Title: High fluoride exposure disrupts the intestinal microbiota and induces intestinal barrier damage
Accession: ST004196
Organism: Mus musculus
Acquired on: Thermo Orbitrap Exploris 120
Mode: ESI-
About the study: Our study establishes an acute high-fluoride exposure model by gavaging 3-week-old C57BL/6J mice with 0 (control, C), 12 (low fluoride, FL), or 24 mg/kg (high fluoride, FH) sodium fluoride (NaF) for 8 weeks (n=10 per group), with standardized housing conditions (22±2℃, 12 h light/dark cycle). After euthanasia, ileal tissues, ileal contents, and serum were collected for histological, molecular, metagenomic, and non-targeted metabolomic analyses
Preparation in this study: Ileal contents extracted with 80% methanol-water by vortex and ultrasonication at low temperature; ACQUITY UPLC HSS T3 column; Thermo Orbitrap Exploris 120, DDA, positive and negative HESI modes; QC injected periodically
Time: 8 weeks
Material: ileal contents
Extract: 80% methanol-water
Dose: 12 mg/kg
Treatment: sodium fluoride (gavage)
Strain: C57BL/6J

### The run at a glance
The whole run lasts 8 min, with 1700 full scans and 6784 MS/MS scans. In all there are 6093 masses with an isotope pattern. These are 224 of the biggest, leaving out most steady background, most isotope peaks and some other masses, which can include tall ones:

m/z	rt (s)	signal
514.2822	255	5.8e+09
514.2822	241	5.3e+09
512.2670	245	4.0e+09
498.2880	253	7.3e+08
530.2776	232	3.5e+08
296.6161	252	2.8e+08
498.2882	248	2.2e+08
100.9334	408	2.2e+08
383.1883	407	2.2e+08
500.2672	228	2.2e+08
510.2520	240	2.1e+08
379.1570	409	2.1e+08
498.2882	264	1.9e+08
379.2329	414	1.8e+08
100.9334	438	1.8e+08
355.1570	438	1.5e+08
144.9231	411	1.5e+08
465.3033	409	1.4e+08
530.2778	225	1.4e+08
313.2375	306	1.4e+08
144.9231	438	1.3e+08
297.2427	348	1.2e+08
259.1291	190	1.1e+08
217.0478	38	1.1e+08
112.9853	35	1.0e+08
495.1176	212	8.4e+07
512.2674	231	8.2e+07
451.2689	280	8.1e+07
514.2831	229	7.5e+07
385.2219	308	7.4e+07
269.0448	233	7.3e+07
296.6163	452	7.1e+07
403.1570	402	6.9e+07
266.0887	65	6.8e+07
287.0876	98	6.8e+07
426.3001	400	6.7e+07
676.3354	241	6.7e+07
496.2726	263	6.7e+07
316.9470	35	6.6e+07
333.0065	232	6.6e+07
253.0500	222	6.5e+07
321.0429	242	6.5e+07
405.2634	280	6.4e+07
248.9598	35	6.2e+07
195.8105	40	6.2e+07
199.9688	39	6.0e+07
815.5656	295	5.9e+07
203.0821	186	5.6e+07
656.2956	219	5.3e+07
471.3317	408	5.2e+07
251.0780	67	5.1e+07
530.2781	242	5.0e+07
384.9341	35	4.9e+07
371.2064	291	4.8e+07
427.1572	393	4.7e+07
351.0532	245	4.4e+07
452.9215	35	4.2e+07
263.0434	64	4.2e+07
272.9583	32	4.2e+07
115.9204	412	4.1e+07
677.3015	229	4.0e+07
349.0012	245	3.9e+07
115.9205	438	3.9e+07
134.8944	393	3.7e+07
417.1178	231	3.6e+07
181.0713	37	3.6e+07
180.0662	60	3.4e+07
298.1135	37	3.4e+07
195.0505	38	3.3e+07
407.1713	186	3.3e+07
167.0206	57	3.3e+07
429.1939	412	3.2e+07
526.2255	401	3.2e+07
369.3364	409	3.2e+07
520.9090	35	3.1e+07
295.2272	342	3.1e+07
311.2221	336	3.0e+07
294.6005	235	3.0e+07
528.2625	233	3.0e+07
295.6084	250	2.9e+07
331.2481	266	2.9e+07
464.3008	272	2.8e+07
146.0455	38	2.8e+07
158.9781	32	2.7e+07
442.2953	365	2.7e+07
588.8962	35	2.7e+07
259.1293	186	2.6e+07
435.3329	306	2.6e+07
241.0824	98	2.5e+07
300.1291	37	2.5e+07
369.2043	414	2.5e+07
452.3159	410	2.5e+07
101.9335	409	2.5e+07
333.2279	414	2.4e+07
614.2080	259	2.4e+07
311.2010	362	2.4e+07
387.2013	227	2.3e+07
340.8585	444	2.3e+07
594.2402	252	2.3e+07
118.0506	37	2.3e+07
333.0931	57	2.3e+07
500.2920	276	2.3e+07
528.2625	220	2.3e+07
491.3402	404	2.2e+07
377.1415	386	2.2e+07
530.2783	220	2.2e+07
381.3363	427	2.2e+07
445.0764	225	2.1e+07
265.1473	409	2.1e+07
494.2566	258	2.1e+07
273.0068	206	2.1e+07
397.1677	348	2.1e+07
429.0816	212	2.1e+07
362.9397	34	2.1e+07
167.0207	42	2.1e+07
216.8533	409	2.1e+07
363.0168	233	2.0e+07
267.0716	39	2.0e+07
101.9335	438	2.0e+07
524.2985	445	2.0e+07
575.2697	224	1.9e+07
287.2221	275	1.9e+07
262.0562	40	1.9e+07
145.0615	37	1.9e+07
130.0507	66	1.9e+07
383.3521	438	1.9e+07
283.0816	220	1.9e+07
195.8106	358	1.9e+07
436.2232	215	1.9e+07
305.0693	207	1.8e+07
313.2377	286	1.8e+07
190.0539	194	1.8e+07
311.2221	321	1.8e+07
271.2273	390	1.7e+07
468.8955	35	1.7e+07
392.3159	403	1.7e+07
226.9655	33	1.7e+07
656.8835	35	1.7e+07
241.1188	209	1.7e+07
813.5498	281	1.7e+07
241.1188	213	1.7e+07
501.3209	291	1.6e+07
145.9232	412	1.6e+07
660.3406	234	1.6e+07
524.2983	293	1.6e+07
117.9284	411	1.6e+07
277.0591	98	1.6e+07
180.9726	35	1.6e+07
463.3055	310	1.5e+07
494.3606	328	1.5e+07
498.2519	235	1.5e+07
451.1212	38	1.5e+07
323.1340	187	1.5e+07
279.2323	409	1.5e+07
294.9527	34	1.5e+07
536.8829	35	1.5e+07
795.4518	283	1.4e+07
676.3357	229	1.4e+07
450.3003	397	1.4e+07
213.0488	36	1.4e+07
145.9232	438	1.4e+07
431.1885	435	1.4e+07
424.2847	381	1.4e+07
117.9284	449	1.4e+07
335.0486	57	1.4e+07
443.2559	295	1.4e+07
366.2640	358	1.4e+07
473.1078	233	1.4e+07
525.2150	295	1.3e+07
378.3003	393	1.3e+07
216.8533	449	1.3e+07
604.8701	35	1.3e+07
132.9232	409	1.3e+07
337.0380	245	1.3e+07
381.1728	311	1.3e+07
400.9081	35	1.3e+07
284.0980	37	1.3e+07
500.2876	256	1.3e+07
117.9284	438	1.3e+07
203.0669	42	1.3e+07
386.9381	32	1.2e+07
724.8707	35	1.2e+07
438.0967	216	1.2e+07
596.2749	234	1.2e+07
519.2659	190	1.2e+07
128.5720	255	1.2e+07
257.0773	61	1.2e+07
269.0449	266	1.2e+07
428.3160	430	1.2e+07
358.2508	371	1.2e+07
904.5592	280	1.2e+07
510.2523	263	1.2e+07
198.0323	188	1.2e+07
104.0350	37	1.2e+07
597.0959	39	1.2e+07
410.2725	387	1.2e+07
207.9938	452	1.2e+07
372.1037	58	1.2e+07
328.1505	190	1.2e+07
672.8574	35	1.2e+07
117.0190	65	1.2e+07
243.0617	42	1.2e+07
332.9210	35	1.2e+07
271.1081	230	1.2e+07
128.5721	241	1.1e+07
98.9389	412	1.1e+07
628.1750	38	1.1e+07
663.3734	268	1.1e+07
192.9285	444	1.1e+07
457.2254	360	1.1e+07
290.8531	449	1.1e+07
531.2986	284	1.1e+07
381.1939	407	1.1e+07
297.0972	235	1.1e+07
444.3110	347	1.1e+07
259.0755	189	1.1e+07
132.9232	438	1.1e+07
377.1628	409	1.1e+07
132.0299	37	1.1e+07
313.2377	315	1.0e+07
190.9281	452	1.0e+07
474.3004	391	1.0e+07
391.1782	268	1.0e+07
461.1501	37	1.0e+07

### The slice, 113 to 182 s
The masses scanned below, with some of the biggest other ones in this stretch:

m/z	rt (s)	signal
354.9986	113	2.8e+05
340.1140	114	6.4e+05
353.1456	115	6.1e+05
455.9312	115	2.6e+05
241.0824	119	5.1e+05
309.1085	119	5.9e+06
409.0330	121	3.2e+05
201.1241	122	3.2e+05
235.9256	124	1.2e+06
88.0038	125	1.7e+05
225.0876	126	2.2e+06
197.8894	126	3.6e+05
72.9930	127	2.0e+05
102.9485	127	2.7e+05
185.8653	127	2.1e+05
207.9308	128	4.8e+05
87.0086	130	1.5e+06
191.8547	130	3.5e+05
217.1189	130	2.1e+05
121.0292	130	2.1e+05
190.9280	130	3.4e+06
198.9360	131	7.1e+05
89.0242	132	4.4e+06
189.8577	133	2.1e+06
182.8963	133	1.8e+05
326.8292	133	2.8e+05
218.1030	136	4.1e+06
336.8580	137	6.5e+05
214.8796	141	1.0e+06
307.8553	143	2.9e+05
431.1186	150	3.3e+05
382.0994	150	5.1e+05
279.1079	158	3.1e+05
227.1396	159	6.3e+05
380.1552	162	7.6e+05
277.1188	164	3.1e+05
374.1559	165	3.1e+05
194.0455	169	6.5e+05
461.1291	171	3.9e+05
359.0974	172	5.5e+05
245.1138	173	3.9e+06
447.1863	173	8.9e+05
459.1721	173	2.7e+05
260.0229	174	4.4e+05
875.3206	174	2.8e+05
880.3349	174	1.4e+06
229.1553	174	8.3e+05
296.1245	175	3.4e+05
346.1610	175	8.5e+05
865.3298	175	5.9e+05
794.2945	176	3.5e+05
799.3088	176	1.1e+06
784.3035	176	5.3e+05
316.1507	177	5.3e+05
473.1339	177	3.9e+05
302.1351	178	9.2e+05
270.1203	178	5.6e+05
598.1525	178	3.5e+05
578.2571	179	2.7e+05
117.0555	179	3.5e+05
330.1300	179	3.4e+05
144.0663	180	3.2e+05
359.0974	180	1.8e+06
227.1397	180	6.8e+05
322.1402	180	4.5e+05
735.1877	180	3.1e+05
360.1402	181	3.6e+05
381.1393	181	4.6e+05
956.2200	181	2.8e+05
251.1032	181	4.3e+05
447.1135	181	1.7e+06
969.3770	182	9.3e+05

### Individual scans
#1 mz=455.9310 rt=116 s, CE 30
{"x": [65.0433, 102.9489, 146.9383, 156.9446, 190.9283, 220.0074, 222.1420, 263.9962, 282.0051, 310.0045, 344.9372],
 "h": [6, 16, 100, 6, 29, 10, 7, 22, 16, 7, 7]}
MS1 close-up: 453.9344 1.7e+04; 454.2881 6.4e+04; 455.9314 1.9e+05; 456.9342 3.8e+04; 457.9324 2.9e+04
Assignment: Reads as inorganic or metal-containing ion.

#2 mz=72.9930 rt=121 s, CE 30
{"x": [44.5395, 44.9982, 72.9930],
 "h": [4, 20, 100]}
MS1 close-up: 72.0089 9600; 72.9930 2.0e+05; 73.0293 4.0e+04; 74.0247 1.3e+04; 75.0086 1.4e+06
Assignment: Composition C2HO3-; not identified further. This scan alone may not settle the call.
Structure candidates for C2H2O3 [M-H]-, most likely first: 37% glyoxylate, O=CC(=O)O; 63% not listed
Peak assignments: 72.9930 precursor; 44.9982 CHO2-

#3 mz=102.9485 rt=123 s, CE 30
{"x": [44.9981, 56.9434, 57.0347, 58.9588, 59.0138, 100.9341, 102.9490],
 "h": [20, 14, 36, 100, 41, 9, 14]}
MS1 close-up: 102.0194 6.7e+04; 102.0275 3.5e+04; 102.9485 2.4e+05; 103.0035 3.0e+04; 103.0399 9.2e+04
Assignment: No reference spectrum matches. No formula scored well. Mass differences fit CO2 to 58.9588, CH2O2 to 56.9434.

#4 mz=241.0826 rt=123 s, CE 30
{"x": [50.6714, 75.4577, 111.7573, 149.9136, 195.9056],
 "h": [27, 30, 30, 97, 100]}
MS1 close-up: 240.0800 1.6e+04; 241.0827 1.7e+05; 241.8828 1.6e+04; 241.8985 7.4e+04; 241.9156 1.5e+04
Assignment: Composition C10H13N2O5-; not identified further. This scan alone may not settle the call. Much of the strong signal is not assigned to this ion.

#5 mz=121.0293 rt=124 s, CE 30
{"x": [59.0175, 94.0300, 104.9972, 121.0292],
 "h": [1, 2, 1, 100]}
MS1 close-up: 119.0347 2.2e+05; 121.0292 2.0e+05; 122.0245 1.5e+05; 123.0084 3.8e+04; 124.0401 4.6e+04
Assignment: Composition C7H5O2-; not identified further.

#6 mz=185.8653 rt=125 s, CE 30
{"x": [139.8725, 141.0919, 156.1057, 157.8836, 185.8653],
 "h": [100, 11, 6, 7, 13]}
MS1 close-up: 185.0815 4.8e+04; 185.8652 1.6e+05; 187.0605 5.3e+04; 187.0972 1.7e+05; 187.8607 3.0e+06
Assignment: Reads as inorganic or metal-containing ion.

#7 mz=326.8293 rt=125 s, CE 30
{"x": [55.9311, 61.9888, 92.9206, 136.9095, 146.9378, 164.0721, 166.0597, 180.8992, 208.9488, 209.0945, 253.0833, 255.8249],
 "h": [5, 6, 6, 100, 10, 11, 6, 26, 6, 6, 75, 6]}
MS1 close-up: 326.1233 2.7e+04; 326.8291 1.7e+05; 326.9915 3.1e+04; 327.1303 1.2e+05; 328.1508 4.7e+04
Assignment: Reads as inorganic or metal-containing ion. The spectrum may be mixed.

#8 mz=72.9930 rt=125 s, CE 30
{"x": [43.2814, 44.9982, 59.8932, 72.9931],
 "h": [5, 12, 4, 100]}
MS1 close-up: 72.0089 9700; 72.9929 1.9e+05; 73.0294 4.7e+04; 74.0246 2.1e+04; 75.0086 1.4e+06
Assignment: [M-H]- of C2H2O3; best candidate, uncertain: glyoxylate, O=CC(=O)O. This scan alone may not settle the call.
Structure candidates for C2H2O3 [M-H]-, most likely first: 51% glyoxylate, O=CC(=O)O; 8% 2,4-dioxabicyclo[1.1.0]butan-1-ol, OC12OC1O2; 5% 3-hydroxyoxiran-2-one, O=C1OC1O; 4% dioxet-3-ol, Oc1coo1; 32% not listed
Peak assignments: 72.9931 precursor; 44.9982 CHO2-

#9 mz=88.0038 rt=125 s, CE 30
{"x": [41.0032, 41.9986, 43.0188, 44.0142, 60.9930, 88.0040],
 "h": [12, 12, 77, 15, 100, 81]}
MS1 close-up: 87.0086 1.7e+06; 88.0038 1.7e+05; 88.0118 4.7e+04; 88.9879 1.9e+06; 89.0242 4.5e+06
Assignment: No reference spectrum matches. No formula scored well. Mass differences fit HCN to 60.9930, CO2 to 44.0142, CH2O2 to 41.9986.

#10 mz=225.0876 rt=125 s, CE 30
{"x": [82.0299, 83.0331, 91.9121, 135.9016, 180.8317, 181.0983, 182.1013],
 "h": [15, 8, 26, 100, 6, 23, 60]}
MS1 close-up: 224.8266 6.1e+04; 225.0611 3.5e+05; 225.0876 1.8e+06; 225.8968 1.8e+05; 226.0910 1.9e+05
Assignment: Best ion formula, uncertain: C10H13N2O4-. This scan alone may not settle the call. Much of the strong signal is not assigned to this ion.

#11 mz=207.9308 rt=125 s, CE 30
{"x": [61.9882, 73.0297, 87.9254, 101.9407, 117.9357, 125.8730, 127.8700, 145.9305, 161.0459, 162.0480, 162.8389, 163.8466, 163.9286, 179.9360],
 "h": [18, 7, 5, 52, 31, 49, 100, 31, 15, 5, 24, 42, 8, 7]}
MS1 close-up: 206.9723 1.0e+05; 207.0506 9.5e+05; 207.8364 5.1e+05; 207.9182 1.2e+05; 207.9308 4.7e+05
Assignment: Reads as inorganic or metal-containing ion. The spectrum may be mixed.

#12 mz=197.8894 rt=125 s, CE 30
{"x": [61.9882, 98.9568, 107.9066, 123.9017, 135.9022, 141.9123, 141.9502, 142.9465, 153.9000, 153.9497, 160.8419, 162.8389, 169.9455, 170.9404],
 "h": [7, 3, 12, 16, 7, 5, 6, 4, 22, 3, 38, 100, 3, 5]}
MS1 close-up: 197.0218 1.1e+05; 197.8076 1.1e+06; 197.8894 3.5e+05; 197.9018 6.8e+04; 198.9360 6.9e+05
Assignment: Reads as inorganic or metal-containing ion. The spectrum may be mixed.

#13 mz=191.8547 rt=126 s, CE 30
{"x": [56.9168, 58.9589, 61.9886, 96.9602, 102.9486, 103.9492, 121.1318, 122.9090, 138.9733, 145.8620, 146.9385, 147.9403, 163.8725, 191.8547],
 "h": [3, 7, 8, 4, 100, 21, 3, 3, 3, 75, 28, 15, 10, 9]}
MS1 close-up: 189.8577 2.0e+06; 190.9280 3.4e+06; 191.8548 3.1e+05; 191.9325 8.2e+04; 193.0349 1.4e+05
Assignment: Reads as inorganic or metal-containing ion.

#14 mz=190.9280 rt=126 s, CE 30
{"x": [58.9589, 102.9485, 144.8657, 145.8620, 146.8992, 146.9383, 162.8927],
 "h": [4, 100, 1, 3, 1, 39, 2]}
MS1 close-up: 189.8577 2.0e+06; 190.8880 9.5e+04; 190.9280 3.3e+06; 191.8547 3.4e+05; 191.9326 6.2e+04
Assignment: Reads as inorganic or metal-containing ion.

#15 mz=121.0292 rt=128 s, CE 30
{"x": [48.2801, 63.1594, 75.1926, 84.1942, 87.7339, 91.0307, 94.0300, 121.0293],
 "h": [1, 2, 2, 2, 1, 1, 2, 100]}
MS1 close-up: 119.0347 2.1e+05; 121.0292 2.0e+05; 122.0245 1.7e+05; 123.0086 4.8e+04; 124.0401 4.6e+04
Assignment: Composition C7H5O2-; not identified further. This scan alone may not settle the call.

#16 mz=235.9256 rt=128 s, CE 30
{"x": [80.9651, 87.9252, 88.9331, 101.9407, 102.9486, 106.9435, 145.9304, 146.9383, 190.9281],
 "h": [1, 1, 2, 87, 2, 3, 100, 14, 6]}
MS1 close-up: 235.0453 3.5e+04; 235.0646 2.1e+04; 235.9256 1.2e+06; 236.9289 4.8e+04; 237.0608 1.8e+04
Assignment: Reads as inorganic or metal-containing ion.

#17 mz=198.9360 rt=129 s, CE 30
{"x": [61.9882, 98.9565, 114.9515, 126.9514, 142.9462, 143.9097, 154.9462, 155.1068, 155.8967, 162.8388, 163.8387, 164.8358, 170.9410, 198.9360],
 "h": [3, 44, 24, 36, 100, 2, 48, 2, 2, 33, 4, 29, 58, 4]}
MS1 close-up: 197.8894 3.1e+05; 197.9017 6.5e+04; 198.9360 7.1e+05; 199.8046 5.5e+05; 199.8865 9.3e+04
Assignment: Reads as inorganic or metal-containing ion.

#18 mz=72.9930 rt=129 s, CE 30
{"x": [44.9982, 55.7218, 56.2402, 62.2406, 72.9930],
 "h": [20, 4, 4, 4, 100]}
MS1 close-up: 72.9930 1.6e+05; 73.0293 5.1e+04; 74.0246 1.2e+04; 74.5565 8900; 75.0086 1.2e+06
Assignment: Composition C2HO3-; not identified further. This scan alone may not settle the call.
Structure candidates for C2H2O3 [M-H]-, most likely first: 37% glyoxylate, O=CC(=O)O; 63% not listed
Peak assignments: 72.9930 precursor; 44.9982 CHO2-

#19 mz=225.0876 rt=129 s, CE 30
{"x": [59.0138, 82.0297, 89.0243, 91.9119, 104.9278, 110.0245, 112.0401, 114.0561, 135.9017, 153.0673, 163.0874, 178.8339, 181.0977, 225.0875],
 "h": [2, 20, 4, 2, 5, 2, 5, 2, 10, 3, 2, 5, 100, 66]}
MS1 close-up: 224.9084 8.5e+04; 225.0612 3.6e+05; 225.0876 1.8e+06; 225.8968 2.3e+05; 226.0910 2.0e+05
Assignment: Likely PyroGlu-Pro, O=C1CCC(C(=O)N2CCCC2C(=O)O)N1 or a close isomer (C10H14N2O4, [M-H]-).
Peak assignments: 225.0875 precursor; 181.0977 C9H13N2O2-; 112.0401 C5H6NO2-; 82.0297 C4H4NO-

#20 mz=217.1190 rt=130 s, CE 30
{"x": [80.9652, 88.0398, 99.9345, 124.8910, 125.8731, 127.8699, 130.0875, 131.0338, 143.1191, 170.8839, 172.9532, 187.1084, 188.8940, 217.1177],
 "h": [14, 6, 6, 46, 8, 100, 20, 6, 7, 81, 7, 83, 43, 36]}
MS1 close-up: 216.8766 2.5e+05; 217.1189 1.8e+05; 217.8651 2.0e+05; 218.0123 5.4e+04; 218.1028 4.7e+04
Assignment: Composition C9H17N2O4-; not identified further. Much of the strong signal is not assigned to this ion. The spectrum may be mixed.

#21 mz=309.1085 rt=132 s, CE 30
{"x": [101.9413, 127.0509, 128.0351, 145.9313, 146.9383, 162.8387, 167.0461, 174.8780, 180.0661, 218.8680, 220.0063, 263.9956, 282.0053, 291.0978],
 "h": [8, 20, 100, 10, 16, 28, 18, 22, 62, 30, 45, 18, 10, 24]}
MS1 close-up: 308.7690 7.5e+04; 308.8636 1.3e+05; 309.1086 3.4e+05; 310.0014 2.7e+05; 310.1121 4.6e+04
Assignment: Glutamyltyrosine, NC(CCC(=O)NC(Cc1ccc(O)cc1)C(=O)O)C(=O)O or a close isomer (C14H18N2O6, [M-H]-). Class: Carboxylic acids and derivatives.
Structure candidates for C14H18N2O6 [M-H]-, most likely first: 22% Glutamyltyrosine, NC(CCC(=O)NC(Cc1ccc(O)cc1)C(=O)O)C(=O)O; 5% alpha-Glutamyl-Tyrosine, NC(CCC(=O)O)C(=O)NC(Cc1ccc(O)cc1)C(=O)O; 3% tyrosylglutamic acid, NC(Cc1ccc(O)cc1)C(=O)NC(CCC(=O)O)C(=O)O; 70% not listed
Peak assignments: 291.0978 C14H15N2O5-; 180.0661 C9H10NO3-; 167.0461 C7H7N2O3-; 128.0351 C5H6NO3-; 127.0509 C5H7N2O2-

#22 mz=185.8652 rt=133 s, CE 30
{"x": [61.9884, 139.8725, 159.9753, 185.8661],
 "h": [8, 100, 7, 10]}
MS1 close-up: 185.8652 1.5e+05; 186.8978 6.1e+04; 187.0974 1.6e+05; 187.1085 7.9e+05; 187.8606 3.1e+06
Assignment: Reads as inorganic or metal-containing ion. This scan alone may not settle the call.

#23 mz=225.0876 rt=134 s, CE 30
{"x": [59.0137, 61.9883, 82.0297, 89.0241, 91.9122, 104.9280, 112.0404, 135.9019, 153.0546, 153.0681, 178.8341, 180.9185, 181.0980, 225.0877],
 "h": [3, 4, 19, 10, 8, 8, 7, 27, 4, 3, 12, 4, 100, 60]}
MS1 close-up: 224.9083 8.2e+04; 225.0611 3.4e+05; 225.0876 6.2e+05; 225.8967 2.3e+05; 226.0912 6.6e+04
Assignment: Likely PyroGlu-Pro, O=C1CCC(C(=O)N2CCCC2C(=O)O)N1 or a close isomer (C10H14N2O4, [M-H]-).
Structure candidates for C10H14N2O4 [M-H]-, most likely first: 46% PyroGlu-Pro, O=C1CCC(C(=O)N2CCCC2C(=O)O)N1; 9% O=C(O)C1CCC(=O)N1C(=O)C1CCCN1; 5% Cyclo(Pro-Glu), O=C(O)CCC1NC(=O)C2CCCN2C1=O; 40% not listed
Peak assignments: 225.0877 precursor; 181.0980 C9H13N2O2-; 112.0404 C5H6NO2-; 89.0241 C3H5O3-; 82.0297 C4H4NO-

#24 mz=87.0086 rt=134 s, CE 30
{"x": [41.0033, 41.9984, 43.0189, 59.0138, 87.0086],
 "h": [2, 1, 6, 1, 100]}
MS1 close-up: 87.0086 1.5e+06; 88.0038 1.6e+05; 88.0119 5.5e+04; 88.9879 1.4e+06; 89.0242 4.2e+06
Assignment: Composition C3H3O3-; not identified further.
Peak assignments: 87.0086 precursor; 59.0138 C2H3O2-; 43.0189 C2H3O-; 41.0033 C2HO-

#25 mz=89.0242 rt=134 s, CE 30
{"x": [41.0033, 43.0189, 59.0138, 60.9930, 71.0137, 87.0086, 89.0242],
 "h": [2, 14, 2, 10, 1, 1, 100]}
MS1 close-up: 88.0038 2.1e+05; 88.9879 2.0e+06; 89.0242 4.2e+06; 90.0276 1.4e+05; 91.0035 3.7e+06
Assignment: Composition C3H5O3-; not identified further. Possibly formed in the source.
Peak assignments: 89.0242 precursor; 71.0137 C3H3O2-; 60.9930 CHO3-; 59.0138 C2H3O2-; 43.0189 C2H3O-; 41.0033 C2HO-

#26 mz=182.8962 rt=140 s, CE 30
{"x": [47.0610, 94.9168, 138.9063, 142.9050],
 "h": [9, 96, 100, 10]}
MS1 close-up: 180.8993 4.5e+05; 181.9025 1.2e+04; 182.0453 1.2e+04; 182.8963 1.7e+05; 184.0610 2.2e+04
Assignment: Reads as inorganic or metal-containing ion.

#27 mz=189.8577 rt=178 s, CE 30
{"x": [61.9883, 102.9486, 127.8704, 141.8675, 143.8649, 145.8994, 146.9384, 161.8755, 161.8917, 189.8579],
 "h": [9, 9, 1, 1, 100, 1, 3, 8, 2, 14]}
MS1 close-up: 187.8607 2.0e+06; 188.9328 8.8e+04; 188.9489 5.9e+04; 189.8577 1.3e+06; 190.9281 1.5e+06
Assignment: Reads as inorganic or metal-containing ion. This scan alone may not settle the call.

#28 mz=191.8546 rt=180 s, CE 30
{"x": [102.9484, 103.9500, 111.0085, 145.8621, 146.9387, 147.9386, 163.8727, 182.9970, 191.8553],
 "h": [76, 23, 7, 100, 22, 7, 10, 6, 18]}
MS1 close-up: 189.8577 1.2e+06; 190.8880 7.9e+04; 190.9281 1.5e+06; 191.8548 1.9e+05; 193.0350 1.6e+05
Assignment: Reads as inorganic or metal-containing ion.

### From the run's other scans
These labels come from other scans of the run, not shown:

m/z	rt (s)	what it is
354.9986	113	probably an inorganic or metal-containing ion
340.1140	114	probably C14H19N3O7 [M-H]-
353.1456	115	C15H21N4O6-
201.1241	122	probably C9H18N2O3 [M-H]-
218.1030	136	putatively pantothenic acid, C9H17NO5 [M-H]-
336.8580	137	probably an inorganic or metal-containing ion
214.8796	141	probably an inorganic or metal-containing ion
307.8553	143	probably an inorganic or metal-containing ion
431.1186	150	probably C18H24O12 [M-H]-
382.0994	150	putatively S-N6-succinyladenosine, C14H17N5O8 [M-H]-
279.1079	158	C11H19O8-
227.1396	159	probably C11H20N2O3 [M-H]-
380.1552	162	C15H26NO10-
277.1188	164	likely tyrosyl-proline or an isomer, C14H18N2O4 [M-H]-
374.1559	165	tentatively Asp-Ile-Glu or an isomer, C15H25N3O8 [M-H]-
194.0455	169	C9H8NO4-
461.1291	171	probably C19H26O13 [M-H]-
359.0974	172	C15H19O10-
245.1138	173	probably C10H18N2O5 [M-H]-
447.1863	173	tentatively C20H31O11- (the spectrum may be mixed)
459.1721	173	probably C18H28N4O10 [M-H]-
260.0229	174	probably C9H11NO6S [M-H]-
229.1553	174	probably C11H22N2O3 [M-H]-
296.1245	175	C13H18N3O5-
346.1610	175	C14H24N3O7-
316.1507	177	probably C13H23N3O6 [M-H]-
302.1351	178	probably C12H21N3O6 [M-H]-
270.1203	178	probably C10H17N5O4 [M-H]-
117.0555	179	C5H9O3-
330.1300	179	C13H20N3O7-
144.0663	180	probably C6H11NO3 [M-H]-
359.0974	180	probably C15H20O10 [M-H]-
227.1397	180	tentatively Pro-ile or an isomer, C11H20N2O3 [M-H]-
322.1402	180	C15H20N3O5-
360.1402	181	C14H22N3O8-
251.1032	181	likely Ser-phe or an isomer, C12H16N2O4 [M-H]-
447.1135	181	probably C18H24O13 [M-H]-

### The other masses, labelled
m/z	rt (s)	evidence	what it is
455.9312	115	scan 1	probably an inorganic or metal-containing ion
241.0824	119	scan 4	probably C10H13N2O5- (the spectrum may be mixed)
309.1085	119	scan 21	Glutamyltyrosine or an isomer, C14H18N2O6 [M-H]-
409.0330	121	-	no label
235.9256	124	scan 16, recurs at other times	probably an inorganic or metal-containing ion (perhaps background, or a peak's tail)
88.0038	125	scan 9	no label
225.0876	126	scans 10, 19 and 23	likely PyroGlu-Pro or an isomer, C10H14N2O4 [M-H]-
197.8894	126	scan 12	probably an inorganic or metal-containing ion
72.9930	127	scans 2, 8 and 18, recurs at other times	tentatively glyoxylate, C2H2O3 [M-H]- (perhaps background, or a peak's tail)
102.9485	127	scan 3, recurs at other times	no label (perhaps background, or a peak's tail)
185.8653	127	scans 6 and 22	probably an inorganic or metal-containing ion
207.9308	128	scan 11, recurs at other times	probably an inorganic or metal-containing ion (perhaps background, or a peak's tail)
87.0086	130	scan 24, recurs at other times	C3H3O3- (perhaps background, or a peak's tail)
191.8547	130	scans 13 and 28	probably an inorganic or metal-containing ion
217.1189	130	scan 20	probably C9H17N2O4- (the spectrum may be mixed)
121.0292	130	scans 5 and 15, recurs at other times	probably C7H5O2- (perhaps background, or a peak's tail)
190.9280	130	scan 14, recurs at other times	probably an inorganic or metal-containing ion (perhaps background, or a peak's tail)
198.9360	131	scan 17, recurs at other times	probably an inorganic or metal-containing ion (perhaps background, or a peak's tail)
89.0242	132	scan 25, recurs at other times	C3H5O3- (perhaps background, or a peak's tail)
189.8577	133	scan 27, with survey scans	probably an isotope peak of 187.8606
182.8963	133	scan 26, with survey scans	probably an isotope peak of 180.8993
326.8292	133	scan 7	probably an inorganic or metal-containing ion
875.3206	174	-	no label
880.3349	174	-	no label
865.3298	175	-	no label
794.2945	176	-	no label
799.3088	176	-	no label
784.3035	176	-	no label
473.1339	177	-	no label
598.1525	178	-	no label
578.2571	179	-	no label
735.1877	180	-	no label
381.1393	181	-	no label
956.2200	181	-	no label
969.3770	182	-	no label